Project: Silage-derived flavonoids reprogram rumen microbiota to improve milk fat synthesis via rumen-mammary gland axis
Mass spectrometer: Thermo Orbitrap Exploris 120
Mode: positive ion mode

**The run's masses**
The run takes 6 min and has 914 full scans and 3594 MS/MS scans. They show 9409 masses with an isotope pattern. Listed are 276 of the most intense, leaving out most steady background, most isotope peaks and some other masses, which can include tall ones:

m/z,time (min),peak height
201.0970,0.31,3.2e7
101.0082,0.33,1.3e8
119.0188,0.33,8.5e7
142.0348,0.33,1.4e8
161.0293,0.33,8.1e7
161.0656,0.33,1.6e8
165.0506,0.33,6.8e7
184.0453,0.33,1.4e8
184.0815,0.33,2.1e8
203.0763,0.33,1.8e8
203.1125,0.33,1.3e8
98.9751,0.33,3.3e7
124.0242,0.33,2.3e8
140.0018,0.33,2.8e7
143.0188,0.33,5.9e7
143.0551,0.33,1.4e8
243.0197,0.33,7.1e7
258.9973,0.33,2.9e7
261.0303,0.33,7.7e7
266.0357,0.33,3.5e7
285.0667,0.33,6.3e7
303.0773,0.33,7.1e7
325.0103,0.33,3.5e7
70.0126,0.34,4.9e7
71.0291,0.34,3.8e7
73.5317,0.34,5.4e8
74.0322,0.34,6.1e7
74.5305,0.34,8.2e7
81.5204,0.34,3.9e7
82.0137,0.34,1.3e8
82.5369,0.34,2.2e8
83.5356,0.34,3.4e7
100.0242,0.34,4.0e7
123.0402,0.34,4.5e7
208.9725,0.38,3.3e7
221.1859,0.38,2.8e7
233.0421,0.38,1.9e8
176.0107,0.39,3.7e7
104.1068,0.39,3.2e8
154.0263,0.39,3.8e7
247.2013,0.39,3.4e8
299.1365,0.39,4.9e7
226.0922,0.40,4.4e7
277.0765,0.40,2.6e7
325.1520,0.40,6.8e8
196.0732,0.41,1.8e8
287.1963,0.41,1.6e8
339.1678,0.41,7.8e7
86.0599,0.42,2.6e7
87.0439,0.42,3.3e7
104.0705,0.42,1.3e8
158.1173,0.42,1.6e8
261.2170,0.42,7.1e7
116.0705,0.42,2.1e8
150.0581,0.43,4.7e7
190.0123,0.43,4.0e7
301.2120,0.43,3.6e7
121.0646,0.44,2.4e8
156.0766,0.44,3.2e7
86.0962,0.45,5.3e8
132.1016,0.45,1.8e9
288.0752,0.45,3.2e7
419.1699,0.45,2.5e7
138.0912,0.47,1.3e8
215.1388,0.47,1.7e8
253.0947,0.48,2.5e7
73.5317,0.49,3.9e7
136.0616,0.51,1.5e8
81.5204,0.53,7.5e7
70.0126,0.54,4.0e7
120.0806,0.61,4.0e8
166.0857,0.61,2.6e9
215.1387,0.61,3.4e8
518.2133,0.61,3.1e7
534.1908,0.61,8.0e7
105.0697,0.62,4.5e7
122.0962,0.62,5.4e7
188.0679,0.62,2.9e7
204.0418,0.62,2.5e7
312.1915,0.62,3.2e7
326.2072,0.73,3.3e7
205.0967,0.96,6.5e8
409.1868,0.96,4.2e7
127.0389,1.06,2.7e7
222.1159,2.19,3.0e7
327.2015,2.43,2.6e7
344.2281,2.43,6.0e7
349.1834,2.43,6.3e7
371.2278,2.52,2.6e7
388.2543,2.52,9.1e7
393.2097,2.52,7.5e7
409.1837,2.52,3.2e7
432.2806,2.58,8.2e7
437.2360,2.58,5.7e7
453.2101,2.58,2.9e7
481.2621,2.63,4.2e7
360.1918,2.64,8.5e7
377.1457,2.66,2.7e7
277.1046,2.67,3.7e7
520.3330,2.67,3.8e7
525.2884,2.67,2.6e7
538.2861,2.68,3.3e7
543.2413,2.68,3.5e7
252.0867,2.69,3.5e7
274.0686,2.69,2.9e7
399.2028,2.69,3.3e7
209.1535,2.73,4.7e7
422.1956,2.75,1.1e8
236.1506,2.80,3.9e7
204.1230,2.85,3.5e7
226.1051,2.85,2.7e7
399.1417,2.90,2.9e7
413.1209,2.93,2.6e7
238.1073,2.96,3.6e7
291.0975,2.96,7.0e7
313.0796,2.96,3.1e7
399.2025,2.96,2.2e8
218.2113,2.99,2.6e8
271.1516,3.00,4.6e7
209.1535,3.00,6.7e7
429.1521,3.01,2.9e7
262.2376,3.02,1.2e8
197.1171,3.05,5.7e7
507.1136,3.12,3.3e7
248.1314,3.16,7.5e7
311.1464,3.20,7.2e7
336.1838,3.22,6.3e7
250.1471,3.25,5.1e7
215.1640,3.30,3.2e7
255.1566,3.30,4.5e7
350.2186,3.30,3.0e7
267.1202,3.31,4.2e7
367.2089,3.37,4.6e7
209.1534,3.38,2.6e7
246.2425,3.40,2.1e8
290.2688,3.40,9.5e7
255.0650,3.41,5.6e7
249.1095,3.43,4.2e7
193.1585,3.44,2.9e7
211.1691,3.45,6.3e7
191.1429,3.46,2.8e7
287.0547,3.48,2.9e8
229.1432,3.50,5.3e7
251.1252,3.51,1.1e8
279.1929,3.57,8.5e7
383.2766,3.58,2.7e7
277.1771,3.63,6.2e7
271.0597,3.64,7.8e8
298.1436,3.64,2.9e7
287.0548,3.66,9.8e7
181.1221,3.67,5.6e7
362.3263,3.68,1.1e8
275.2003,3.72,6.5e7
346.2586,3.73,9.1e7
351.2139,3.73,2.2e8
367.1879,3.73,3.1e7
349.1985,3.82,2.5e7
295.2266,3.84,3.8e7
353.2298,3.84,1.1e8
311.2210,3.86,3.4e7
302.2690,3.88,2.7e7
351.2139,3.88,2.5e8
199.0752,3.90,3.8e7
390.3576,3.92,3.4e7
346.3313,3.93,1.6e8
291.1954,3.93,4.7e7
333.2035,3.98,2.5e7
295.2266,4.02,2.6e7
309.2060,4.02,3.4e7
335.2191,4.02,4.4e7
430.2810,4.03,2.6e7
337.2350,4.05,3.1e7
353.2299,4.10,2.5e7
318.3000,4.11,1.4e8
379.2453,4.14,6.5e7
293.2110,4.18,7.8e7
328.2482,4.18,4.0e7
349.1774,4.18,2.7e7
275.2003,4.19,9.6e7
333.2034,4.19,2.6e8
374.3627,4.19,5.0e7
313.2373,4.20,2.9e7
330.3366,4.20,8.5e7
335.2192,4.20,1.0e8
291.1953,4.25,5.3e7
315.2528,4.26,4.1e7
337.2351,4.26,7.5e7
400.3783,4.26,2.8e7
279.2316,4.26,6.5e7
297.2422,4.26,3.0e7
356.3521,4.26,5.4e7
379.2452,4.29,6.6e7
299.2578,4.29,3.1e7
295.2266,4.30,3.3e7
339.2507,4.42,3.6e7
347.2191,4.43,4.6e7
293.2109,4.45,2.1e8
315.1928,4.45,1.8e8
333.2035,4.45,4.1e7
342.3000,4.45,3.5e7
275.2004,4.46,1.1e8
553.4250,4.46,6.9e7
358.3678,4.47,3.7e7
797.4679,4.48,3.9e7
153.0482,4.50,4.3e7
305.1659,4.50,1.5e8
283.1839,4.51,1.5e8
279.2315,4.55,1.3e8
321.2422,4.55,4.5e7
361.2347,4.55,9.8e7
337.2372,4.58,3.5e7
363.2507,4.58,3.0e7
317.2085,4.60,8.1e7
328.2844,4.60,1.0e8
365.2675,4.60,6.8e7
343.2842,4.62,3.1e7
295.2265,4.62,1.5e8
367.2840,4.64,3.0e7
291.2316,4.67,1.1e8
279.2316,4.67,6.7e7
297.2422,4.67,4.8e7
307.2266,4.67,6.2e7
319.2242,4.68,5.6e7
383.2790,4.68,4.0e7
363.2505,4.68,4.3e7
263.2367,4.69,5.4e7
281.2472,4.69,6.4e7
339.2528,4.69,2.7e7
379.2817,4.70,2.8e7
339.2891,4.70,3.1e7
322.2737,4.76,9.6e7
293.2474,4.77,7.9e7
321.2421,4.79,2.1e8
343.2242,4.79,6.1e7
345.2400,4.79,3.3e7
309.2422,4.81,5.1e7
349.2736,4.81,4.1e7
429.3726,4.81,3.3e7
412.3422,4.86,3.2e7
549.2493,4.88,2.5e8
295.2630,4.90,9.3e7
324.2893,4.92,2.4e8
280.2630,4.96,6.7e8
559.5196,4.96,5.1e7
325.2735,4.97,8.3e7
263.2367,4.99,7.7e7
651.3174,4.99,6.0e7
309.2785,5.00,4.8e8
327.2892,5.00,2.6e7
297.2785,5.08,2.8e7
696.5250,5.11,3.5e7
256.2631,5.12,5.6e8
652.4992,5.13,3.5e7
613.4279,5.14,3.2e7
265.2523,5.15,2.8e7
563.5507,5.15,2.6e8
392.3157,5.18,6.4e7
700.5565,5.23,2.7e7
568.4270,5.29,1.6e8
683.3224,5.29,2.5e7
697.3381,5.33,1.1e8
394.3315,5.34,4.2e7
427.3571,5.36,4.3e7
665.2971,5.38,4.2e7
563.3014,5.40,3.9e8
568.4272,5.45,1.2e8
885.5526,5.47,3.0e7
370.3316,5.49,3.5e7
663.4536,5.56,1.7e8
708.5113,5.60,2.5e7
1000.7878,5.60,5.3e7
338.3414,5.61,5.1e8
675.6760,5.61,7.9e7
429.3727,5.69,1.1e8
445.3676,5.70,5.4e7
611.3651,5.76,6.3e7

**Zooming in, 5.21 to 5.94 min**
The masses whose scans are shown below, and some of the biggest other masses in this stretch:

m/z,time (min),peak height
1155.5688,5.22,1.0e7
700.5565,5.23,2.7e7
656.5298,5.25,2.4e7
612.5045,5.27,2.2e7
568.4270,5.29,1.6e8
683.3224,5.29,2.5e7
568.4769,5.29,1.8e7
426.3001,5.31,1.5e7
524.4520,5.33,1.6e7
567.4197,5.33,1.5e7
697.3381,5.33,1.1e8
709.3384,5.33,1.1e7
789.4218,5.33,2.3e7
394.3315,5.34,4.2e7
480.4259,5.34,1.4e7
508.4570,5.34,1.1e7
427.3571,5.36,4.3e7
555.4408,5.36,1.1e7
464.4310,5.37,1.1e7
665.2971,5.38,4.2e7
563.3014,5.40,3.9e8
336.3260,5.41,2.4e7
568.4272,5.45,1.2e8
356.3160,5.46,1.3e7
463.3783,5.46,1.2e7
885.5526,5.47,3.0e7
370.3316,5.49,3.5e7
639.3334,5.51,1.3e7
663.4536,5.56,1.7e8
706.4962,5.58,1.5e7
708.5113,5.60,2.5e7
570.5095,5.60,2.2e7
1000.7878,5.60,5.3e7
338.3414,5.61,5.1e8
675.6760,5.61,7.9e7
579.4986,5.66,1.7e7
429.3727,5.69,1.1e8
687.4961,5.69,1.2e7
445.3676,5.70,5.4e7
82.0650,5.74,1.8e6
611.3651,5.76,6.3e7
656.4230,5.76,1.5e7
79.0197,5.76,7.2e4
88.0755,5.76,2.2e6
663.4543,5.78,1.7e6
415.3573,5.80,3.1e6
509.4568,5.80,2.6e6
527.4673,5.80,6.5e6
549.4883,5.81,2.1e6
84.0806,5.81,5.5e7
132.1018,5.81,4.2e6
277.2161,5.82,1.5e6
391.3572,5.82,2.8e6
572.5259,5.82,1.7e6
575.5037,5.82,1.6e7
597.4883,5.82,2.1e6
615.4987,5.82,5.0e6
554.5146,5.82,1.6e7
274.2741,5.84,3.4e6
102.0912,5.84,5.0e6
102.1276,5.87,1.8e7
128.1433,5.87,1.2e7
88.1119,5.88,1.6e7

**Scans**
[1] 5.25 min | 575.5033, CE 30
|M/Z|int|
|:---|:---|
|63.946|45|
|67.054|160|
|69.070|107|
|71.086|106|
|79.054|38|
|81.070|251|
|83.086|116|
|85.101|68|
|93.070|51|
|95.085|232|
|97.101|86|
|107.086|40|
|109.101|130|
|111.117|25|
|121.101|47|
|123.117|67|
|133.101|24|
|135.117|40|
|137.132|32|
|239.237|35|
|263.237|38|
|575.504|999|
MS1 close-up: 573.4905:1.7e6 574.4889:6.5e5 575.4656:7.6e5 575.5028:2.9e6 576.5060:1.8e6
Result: The ion is C37H67O4+. Class: Glycerolipids.
Peaks:
575.504 C37H67O4+ (precursor)
263.237 C18H31O+
239.237 C16H31O+
137.132 C10H17+
135.117 C10H15+
133.101 C10H13+
123.117 C9H15+
121.101 C9H13+
111.117 C8H15+
109.101 C8H13+
107.086 C8H11+
97.101 C7H13+
95.085 C7H11+
93.070 C7H9+
85.101 C6H13+
83.086 C6H11+
81.070 C6H9+
79.054 C6H7+
71.086 C5H11+
69.070 C5H9+
67.054 C5H7+

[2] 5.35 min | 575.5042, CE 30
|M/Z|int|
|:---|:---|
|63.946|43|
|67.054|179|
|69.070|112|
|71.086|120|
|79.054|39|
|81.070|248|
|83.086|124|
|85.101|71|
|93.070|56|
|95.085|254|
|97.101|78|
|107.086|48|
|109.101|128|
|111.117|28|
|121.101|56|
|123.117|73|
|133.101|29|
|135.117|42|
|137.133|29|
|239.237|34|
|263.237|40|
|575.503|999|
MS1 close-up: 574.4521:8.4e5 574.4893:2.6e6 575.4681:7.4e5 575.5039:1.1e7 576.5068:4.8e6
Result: The ion is C37H67O4+.
Peaks:
575.503 C37H67O4+ (precursor)
263.237 C18H31O+
239.237 C16H31O+
137.133 C10H17+
135.117 C10H15+
133.101 C10H13+
123.117 C9H15+
121.101 C9H13+
111.117 C8H15+
109.101 C8H13+
107.086 C8H11+
97.101 C7H13+
95.085 C7H11+
93.070 C7H9+
85.101 C6H13+
83.086 C6H11+
81.070 C6H9+
79.054 C6H7+
71.086 C5H11+
69.070 C5H9+
67.054 C5H7+

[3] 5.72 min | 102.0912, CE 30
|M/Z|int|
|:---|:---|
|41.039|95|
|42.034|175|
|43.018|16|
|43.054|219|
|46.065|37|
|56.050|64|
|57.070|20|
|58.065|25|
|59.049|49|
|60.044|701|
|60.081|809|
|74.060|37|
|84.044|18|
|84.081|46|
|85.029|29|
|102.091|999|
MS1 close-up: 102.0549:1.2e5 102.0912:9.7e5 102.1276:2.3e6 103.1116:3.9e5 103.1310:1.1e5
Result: The ion is C5H12NO+.
Peaks:
102.091 C5H12NO+ (precursor)
84.081 C5H10N+
74.060 C3H8NO+
60.081 C3H10N+
60.044 C2H6NO+
59.049 C3H7O+
56.050 C3H6N+
46.065 C2H8N+
43.054 C3H7+
42.034 C2H4N+
41.039 C3H5+

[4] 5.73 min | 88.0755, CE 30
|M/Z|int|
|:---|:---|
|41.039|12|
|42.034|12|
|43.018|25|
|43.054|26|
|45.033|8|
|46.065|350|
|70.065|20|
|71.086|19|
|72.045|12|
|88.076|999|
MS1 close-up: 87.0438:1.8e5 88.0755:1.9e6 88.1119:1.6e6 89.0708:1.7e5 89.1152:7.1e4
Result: The ion is C4H10NO+.
Peaks:
88.076 C4H10NO+ (precursor)
70.065 C4H8N+
46.065 C2H8N+
43.054 C3H7+
43.018 C2H3O+

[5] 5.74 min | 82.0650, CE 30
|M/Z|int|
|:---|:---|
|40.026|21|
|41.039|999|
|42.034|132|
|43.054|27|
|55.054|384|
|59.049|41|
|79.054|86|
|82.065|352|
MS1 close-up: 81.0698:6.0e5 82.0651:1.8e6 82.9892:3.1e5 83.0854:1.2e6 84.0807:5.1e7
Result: The ion is C5H8N+.
Peaks:
82.065 C5H8N+ (precursor)
55.054 C4H7+
42.034 C2H4N+
41.039 C3H5+

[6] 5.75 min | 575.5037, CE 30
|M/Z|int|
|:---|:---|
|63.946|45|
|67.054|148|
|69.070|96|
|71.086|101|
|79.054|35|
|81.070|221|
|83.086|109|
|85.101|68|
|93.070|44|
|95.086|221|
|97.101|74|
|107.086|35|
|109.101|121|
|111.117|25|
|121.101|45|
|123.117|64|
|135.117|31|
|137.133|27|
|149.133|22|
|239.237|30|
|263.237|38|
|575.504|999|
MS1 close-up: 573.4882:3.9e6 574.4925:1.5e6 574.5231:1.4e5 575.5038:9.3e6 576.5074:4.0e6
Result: The ion is C37H67O4+. Class: Glycerolipids.
Peaks:
575.504 C37H67O4+ (precursor)
263.237 C18H31O+
239.237 C16H31O+
149.133 C11H17+
137.133 C10H17+
135.117 C10H15+
123.117 C9H15+
121.101 C9H13+
111.117 C8H15+
109.101 C8H13+
107.086 C8H11+
97.101 C7H13+
95.086 C7H11+
93.070 C7H9+
85.101 C6H13+
83.086 C6H11+
81.070 C6H9+
79.054 C6H7+
71.086 C5H11+
69.070 C5H9+
67.054 C5H7+

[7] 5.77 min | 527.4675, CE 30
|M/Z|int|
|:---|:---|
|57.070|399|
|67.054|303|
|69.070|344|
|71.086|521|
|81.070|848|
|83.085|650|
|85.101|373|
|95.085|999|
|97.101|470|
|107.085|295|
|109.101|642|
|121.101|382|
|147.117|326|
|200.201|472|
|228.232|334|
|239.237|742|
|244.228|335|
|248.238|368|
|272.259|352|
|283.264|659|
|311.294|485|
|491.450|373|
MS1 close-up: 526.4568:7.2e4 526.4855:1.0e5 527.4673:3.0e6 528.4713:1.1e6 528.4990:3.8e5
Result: Tentative composition C32H63O5+. This ion alone may not settle the call.
Peaks:
311.294 C20H39O2+
283.264 C18H35O2+
239.237 C16H31O+
147.117 C11H15+
121.101 C9H13+
109.101 C8H13+
107.085 C8H11+
97.101 C7H13+
95.085 C7H11+
85.101 C6H13+
83.085 C6H11+
81.070 C6H9+
71.086 C5H11+
69.070 C5H9+
67.054 C5H7+
57.070 C4H9+

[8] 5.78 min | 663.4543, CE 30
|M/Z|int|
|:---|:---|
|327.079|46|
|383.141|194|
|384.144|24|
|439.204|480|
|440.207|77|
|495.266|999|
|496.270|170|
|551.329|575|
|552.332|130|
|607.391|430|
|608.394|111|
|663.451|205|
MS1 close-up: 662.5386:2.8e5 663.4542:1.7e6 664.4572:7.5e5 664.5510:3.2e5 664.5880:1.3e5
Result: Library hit: Tris(2,4-di-tert-butylphenyl)phosphate; C42H63O4P; [M+H]+; CC(C)(C)c1ccc(OP(=O)(Oc2ccc(C(C)(C)C)cc2C(C)(C)C)Oc2ccc(C(C)(C)C)cc2C(C)(C)C)c(C(C)(C)C)c1.
Peaks:
663.451 C42H64O4P+ (precursor)
607.391 C38H56O4P+
551.329 C34H48O4P+
495.266 C30H40O4P+
439.204 C26H32O4P+
383.141 C22H24O4P+
327.079 C18H16O4P+

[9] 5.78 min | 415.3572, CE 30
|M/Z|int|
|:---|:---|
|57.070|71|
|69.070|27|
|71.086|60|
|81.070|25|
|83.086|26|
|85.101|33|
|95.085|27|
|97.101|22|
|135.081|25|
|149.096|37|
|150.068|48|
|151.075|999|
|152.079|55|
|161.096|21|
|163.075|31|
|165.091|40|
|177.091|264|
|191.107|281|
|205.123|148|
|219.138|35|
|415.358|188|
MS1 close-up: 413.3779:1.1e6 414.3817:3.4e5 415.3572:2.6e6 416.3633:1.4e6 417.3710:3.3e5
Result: The ion is C28H47O2+.
Peaks:
415.358 C28H47O2+ (precursor)
205.123 C13H17O2+
191.107 C12H15O2+
177.091 C11H13O2+
165.091 C10H13O2+
151.075 C9H11O2+
71.086 C5H11+
57.070 C4H9+

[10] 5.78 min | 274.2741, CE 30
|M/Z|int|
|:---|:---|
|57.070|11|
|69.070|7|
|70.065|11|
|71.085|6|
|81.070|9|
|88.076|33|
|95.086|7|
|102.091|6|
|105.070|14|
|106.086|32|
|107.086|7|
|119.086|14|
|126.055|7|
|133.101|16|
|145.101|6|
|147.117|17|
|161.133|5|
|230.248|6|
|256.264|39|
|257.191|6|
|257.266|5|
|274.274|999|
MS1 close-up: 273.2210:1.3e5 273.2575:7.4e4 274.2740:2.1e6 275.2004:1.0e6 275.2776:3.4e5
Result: The ion is C16H36NO2+.
Peaks:
274.274 C16H36NO2+ (precursor)
256.264 C16H34NO+
230.248 C14H32NO+
107.086 C8H11+
95.086 C7H11+
81.070 C6H9+
71.085 C5H11+
69.070 C5H9+
57.070 C4H9+

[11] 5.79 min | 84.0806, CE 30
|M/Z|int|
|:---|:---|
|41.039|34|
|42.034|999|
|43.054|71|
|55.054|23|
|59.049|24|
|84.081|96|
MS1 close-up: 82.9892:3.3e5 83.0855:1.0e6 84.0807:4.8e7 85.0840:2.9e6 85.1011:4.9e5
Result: The ion is C5H10N+. Class: Organonitrogen compounds.
Peaks:
84.081 C5H10N+ (precursor)
43.054 C3H7+
42.034 C2H4N+

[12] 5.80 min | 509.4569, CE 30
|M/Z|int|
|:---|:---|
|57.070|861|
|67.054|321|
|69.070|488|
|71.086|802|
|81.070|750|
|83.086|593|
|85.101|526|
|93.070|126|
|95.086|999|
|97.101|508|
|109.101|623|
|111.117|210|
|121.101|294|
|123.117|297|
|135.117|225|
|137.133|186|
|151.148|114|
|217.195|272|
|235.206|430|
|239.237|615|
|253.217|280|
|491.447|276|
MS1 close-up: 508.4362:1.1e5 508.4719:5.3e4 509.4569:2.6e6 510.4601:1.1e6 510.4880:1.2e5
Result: The ion is C32H61O4+. Class: Glycerolipids. Possibly formed in the source.
Peaks:
491.447 C32H59O3+
253.217 C16H29O2+
239.237 C16H31O+
235.206 C16H27O+
217.195 C16H25+
151.148 C11H19+
137.133 C10H17+
135.117 C10H15+
123.117 C9H15+
121.101 C9H13+
111.117 C8H15+
109.101 C8H13+
97.101 C7H13+
95.086 C7H11+
93.070 C7H9+
85.101 C6H13+
83.086 C6H11+
81.070 C6H9+
71.086 C5H11+
69.070 C5H9+
67.054 C5H7+
57.070 C4H9+

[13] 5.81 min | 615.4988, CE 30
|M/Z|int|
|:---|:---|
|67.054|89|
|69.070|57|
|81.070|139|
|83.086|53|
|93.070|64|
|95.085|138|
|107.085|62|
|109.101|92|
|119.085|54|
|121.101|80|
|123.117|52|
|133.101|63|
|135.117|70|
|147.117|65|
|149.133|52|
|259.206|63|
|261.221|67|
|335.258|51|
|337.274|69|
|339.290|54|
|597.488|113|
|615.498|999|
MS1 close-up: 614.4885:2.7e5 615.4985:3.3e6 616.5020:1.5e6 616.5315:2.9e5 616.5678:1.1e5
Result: The ion is C39H67O5+.
Peaks:
615.498 C39H67O5+ (precursor)
597.488 C39H65O4+
339.290 C21H39O3+
337.274 C21H37O3+
335.258 C21H35O3+
261.221 C18H29O+
259.206 C18H27O+
149.133 C11H17+
147.117 C11H15+
135.117 C10H15+
133.101 C10H13+
123.117 C9H15+
121.101 C9H13+
119.085 C9H11+
109.101 C8H13+
107.085 C8H11+
95.085 C7H11+
93.070 C7H9+
83.086 C6H11+
81.070 C6H9+
69.070 C5H9+
67.054 C5H7+

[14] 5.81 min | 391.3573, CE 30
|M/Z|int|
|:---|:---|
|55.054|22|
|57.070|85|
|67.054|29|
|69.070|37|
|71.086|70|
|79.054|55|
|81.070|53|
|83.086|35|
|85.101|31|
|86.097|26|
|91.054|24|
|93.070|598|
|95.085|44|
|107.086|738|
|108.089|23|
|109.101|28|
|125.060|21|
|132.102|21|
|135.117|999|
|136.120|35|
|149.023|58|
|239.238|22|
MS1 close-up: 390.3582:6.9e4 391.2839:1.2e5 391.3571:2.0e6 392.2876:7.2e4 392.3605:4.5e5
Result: Tentative composition C26H47O2+.
Peaks:
135.117 C10H15+
107.086 C8H11+
95.085 C7H11+
93.070 C7H9+
81.070 C6H9+
79.054 C6H7+
71.086 C5H11+
57.070 C4H9+

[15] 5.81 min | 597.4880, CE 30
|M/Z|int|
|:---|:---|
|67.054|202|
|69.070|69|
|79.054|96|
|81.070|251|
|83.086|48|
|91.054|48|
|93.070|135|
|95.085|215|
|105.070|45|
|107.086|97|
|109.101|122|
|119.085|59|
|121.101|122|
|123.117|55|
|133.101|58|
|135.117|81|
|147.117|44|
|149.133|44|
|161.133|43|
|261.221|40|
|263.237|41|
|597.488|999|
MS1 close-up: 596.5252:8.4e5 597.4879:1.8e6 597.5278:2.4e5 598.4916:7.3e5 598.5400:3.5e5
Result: Elutes with scan 13, whose fragments include this mass, so it may be a piece broken off in the ion source. From this scan alone: The ion is C39H65O4+.
Peaks:
597.488 C39H65O4+ (precursor)
263.237 C18H31O+
261.221 C18H29O+
161.133 C12H17+
149.133 C11H17+
147.117 C11H15+
135.117 C10H15+
133.101 C10H13+
123.117 C9H15+
121.101 C9H13+
119.085 C9H11+
109.101 C8H13+
107.086 C8H11+
105.070 C8H9+
95.085 C7H11+
93.070 C7H9+
91.054 C7H7+
83.086 C6H11+
81.070 C6H9+
79.054 C6H7+
69.070 C5H9+
67.054 C5H7+

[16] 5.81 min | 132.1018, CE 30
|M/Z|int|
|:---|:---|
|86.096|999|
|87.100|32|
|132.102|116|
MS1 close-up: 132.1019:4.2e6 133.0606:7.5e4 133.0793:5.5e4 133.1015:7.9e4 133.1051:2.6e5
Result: Likely formula C6H13NO2 ([M+H]+, ion C6H14NO2+). Class: Carboxylic acids and derivatives.
Peaks:
132.102 C6H14NO2+ (precursor)
86.096 C5H12N+
Structure candidates for C6H13NO2 [M+H]+, most likely first:
Leucine, CC(C)CC(N)C(=O)O 40%
Isoleucine, CCC(C)C(N)C(=O)O 8%
none of these 52%

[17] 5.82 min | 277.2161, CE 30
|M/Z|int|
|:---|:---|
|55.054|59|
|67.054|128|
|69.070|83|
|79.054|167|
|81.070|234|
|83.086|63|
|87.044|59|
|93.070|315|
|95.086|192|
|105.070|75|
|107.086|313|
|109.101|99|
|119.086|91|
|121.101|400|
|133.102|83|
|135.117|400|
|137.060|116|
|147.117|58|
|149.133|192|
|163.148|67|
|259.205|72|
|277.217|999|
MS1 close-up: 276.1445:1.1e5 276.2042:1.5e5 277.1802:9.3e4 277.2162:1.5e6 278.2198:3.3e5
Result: The ion is C18H29O2+.
Peaks:
277.217 C18H29O2+ (precursor)
259.205 C18H27O+
163.148 C12H19+
149.133 C11H17+
147.117 C11H15+
137.060 C8H9O2+
135.117 C10H15+
133.102 C10H13+
121.101 C9H13+
119.086 C9H11+
109.101 C8H13+
107.086 C8H11+
105.070 C8H9+
95.086 C7H11+
93.070 C7H9+
87.044 C4H7O2+
83.086 C6H11+
81.070 C6H9+
79.054 C6H7+
69.070 C5H9+
67.054 C5H7+
55.054 C4H7+

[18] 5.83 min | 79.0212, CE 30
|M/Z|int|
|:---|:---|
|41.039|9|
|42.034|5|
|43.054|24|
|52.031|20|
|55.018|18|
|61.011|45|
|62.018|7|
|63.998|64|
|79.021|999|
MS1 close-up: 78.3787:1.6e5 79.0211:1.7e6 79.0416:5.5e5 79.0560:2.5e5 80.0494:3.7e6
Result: [M+H]+ of C2H6OS, probably Dimethyl sulfoxide, C[S+](C)[O-]. Class: Sulfoxides.
Peaks:
79.021 C2H7OS+ (precursor)
61.011 C2H5S+
Structure candidates for C2H6OS [M+H]+, most likely first:
Dimethyl sulfoxide, C[S+](C)[O-] 84%
2-Mercaptoethanol, OCCS 9%
none of these 7%

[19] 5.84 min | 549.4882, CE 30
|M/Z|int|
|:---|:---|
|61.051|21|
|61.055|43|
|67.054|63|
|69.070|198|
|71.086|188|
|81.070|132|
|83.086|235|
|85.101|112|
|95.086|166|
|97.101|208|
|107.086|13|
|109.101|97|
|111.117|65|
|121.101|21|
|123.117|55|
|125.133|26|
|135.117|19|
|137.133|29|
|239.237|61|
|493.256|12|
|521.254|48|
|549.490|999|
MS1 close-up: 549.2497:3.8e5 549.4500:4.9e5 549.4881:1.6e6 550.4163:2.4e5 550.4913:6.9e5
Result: The ion is C35H65O4+.
Peaks:
549.490 C35H65O4+ (precursor)
239.237 C16H31O+
137.133 C10H17+
135.117 C10H15+
125.133 C9H17+
123.117 C9H15+
121.101 C9H13+
111.117 C8H15+
109.101 C8H13+
107.086 C8H11+
97.101 C7H13+
95.086 C7H11+
85.101 C6H13+
83.086 C6H11+
81.070 C6H9+
71.086 C5H11+
69.070 C5H9+
67.054 C5H7+

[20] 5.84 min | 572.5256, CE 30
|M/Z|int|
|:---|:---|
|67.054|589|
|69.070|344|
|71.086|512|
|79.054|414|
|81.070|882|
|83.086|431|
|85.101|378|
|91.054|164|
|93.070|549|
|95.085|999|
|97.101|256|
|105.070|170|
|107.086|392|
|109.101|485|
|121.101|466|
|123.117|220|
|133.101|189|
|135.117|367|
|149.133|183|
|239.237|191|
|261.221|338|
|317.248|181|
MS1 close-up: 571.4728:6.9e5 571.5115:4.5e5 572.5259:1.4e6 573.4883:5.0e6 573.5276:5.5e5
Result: Candidate ion formulas, none certain: C34H70NO5+, score 0.81. If right, neutral C34H66O5, [M+NH4]+. Assuming C34H70NO5+: fragments: 261.221 C18H29O+, 239.237 C16H31O+, 149.133 C11H17+, 135.117 C10H15+, 133.101 C10H13+, 123.117 C9H15+, 121.101 C9H13+, 109.101 C8H13+, 107.086 C8H11+, 105.070 C8H9+, 97.101 C7H13+, 95.085 C7H11+, 93.070 C7H9+, 91.054 C7H7+, 85.101 C6H13+, 83.086 C6H11+, 81.070 C6H9+, 79.054 C6H7+, 71.086 C5H11+, 69.070 C5H9+, 67.054 C5H7+.

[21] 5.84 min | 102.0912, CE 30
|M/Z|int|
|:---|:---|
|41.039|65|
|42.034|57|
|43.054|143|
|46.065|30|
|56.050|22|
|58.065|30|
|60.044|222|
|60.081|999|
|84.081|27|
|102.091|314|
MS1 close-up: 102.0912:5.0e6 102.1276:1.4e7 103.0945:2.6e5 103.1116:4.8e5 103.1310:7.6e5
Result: The ion is C5H12NO+. This scan alone may not settle the call. The spectrum may be mixed.
Peaks:
102.091 C5H12NO+ (precursor)
60.081 C3H10N+
60.044 C2H6NO+
43.054 C3H7+
42.034 C2H4N+
41.039 C3H5+

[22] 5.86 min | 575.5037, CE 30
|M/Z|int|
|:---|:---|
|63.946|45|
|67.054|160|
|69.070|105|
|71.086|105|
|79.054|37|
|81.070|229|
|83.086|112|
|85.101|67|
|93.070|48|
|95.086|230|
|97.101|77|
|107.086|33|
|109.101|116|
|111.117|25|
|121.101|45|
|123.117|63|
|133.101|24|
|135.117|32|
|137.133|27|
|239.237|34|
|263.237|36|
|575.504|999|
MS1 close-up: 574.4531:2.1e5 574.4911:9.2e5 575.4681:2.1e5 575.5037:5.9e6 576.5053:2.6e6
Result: The ion is C37H67O4+. Class: Glycerolipids.
Peaks:
575.504 C37H67O4+ (precursor)
263.237 C18H31O+
239.237 C16H31O+
137.133 C10H17+
135.117 C10H15+
133.101 C10H13+
123.117 C9H15+
121.101 C9H13+
111.117 C8H15+
109.101 C8H13+
107.086 C8H11+
97.101 C7H13+
95.086 C7H11+
93.070 C7H9+
85.101 C6H13+
83.086 C6H11+
81.070 C6H9+
79.054 C6H7+
71.086 C5H11+
69.070 C5H9+
67.054 C5H7+

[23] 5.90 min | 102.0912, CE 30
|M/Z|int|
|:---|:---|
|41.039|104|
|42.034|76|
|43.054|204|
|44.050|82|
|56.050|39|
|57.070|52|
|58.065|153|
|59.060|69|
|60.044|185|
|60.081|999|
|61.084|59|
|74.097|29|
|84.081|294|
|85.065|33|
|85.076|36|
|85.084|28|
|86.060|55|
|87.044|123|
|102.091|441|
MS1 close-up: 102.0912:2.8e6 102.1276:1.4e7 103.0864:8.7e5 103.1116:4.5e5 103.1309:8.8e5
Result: The ion is C5H12NO+.
Peaks:
102.091 C5H12NO+ (precursor)
86.060 C4H8NO+
84.081 C5H10N+
60.081 C3H10N+
60.044 C2H6NO+
58.065 C3H8N+
57.070 C4H9+
44.050 C2H6N+
43.054 C3H7+
42.034 C2H4N+
41.039 C3H5+

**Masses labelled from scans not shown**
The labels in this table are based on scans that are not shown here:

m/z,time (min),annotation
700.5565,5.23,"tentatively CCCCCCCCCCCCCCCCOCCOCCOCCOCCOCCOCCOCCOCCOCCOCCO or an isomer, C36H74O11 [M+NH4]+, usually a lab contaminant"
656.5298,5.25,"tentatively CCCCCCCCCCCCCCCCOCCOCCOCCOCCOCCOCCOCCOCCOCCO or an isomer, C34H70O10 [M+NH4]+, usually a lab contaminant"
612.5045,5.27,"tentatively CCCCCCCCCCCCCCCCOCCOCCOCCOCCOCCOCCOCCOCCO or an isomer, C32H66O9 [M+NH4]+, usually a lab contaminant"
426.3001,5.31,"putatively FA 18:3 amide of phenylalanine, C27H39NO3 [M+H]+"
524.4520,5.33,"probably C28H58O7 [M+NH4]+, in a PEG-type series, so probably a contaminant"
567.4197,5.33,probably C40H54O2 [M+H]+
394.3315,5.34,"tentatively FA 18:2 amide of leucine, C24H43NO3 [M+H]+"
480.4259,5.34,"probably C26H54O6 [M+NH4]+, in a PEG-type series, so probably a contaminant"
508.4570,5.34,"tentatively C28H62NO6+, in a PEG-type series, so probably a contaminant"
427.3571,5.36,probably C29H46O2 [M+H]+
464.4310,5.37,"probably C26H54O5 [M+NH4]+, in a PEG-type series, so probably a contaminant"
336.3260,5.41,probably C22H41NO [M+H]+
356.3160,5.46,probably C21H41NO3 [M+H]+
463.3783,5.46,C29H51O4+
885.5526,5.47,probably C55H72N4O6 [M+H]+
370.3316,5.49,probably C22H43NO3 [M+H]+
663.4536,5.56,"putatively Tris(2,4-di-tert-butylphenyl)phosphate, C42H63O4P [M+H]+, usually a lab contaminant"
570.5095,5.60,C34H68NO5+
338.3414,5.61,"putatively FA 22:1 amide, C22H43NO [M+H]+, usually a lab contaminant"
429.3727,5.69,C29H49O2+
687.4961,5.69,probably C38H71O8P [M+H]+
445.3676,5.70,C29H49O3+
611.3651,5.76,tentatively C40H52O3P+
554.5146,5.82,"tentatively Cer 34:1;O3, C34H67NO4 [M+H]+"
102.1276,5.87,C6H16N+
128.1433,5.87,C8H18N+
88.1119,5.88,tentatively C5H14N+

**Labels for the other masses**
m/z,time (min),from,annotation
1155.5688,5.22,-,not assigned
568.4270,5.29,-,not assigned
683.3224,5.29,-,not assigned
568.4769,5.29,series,"likely an ethoxylated polymer, in a series 44.026 Da apart in neutral mass"
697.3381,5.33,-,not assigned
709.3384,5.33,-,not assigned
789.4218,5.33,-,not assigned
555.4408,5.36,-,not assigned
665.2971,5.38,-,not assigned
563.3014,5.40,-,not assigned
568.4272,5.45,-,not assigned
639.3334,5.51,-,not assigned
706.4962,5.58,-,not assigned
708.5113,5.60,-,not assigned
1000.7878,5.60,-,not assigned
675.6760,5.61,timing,"probably [2M+H]+ of the molecule that gives 338.3414 (putatively FA 22:1 amide), usually a lab contaminant"
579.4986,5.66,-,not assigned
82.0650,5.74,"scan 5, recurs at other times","C5H8N+ (perhaps background, or a peak's tail)"
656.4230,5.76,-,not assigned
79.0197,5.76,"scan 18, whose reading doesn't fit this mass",not assigned
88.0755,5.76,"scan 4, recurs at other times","C4H10NO+ (perhaps background, or a peak's tail)"
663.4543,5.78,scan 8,"putatively Tris(2,4-di-tert-butylphenyl)phosphate, C42H63O4P [M+H]+, usually a lab contaminant"
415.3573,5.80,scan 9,C28H47O2+
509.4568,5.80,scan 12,C32H61O4+
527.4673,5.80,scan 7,tentatively C32H63O5+
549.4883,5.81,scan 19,C35H65O4+
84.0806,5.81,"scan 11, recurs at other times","C5H10N+ (perhaps background, or a peak's tail)"
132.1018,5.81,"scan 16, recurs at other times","probably C6H13NO2 [M+H]+ (perhaps background, or a peak's tail)"
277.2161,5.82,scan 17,C18H29O2+
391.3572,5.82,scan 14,tentatively C26H47O2+
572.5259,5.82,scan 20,not assigned
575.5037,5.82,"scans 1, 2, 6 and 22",C37H67O4+
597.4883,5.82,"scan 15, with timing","C39H65O4+, probably an in-source fragment of the molecule that gives 615.4987 (C39H67O5+)"
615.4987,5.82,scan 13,C39H67O5+
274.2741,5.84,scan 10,C16H36NO2+
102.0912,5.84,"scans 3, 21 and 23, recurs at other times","C5H12NO+ (perhaps background, or a peak's tail)"

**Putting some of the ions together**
- At 5.61 min, 2 masses probably come from one molecule, putatively FA 22:1 amide (C22H43NO), usually a lab contaminant: 338.3414 [M+H]+ and 675.6760 [2M+H]+.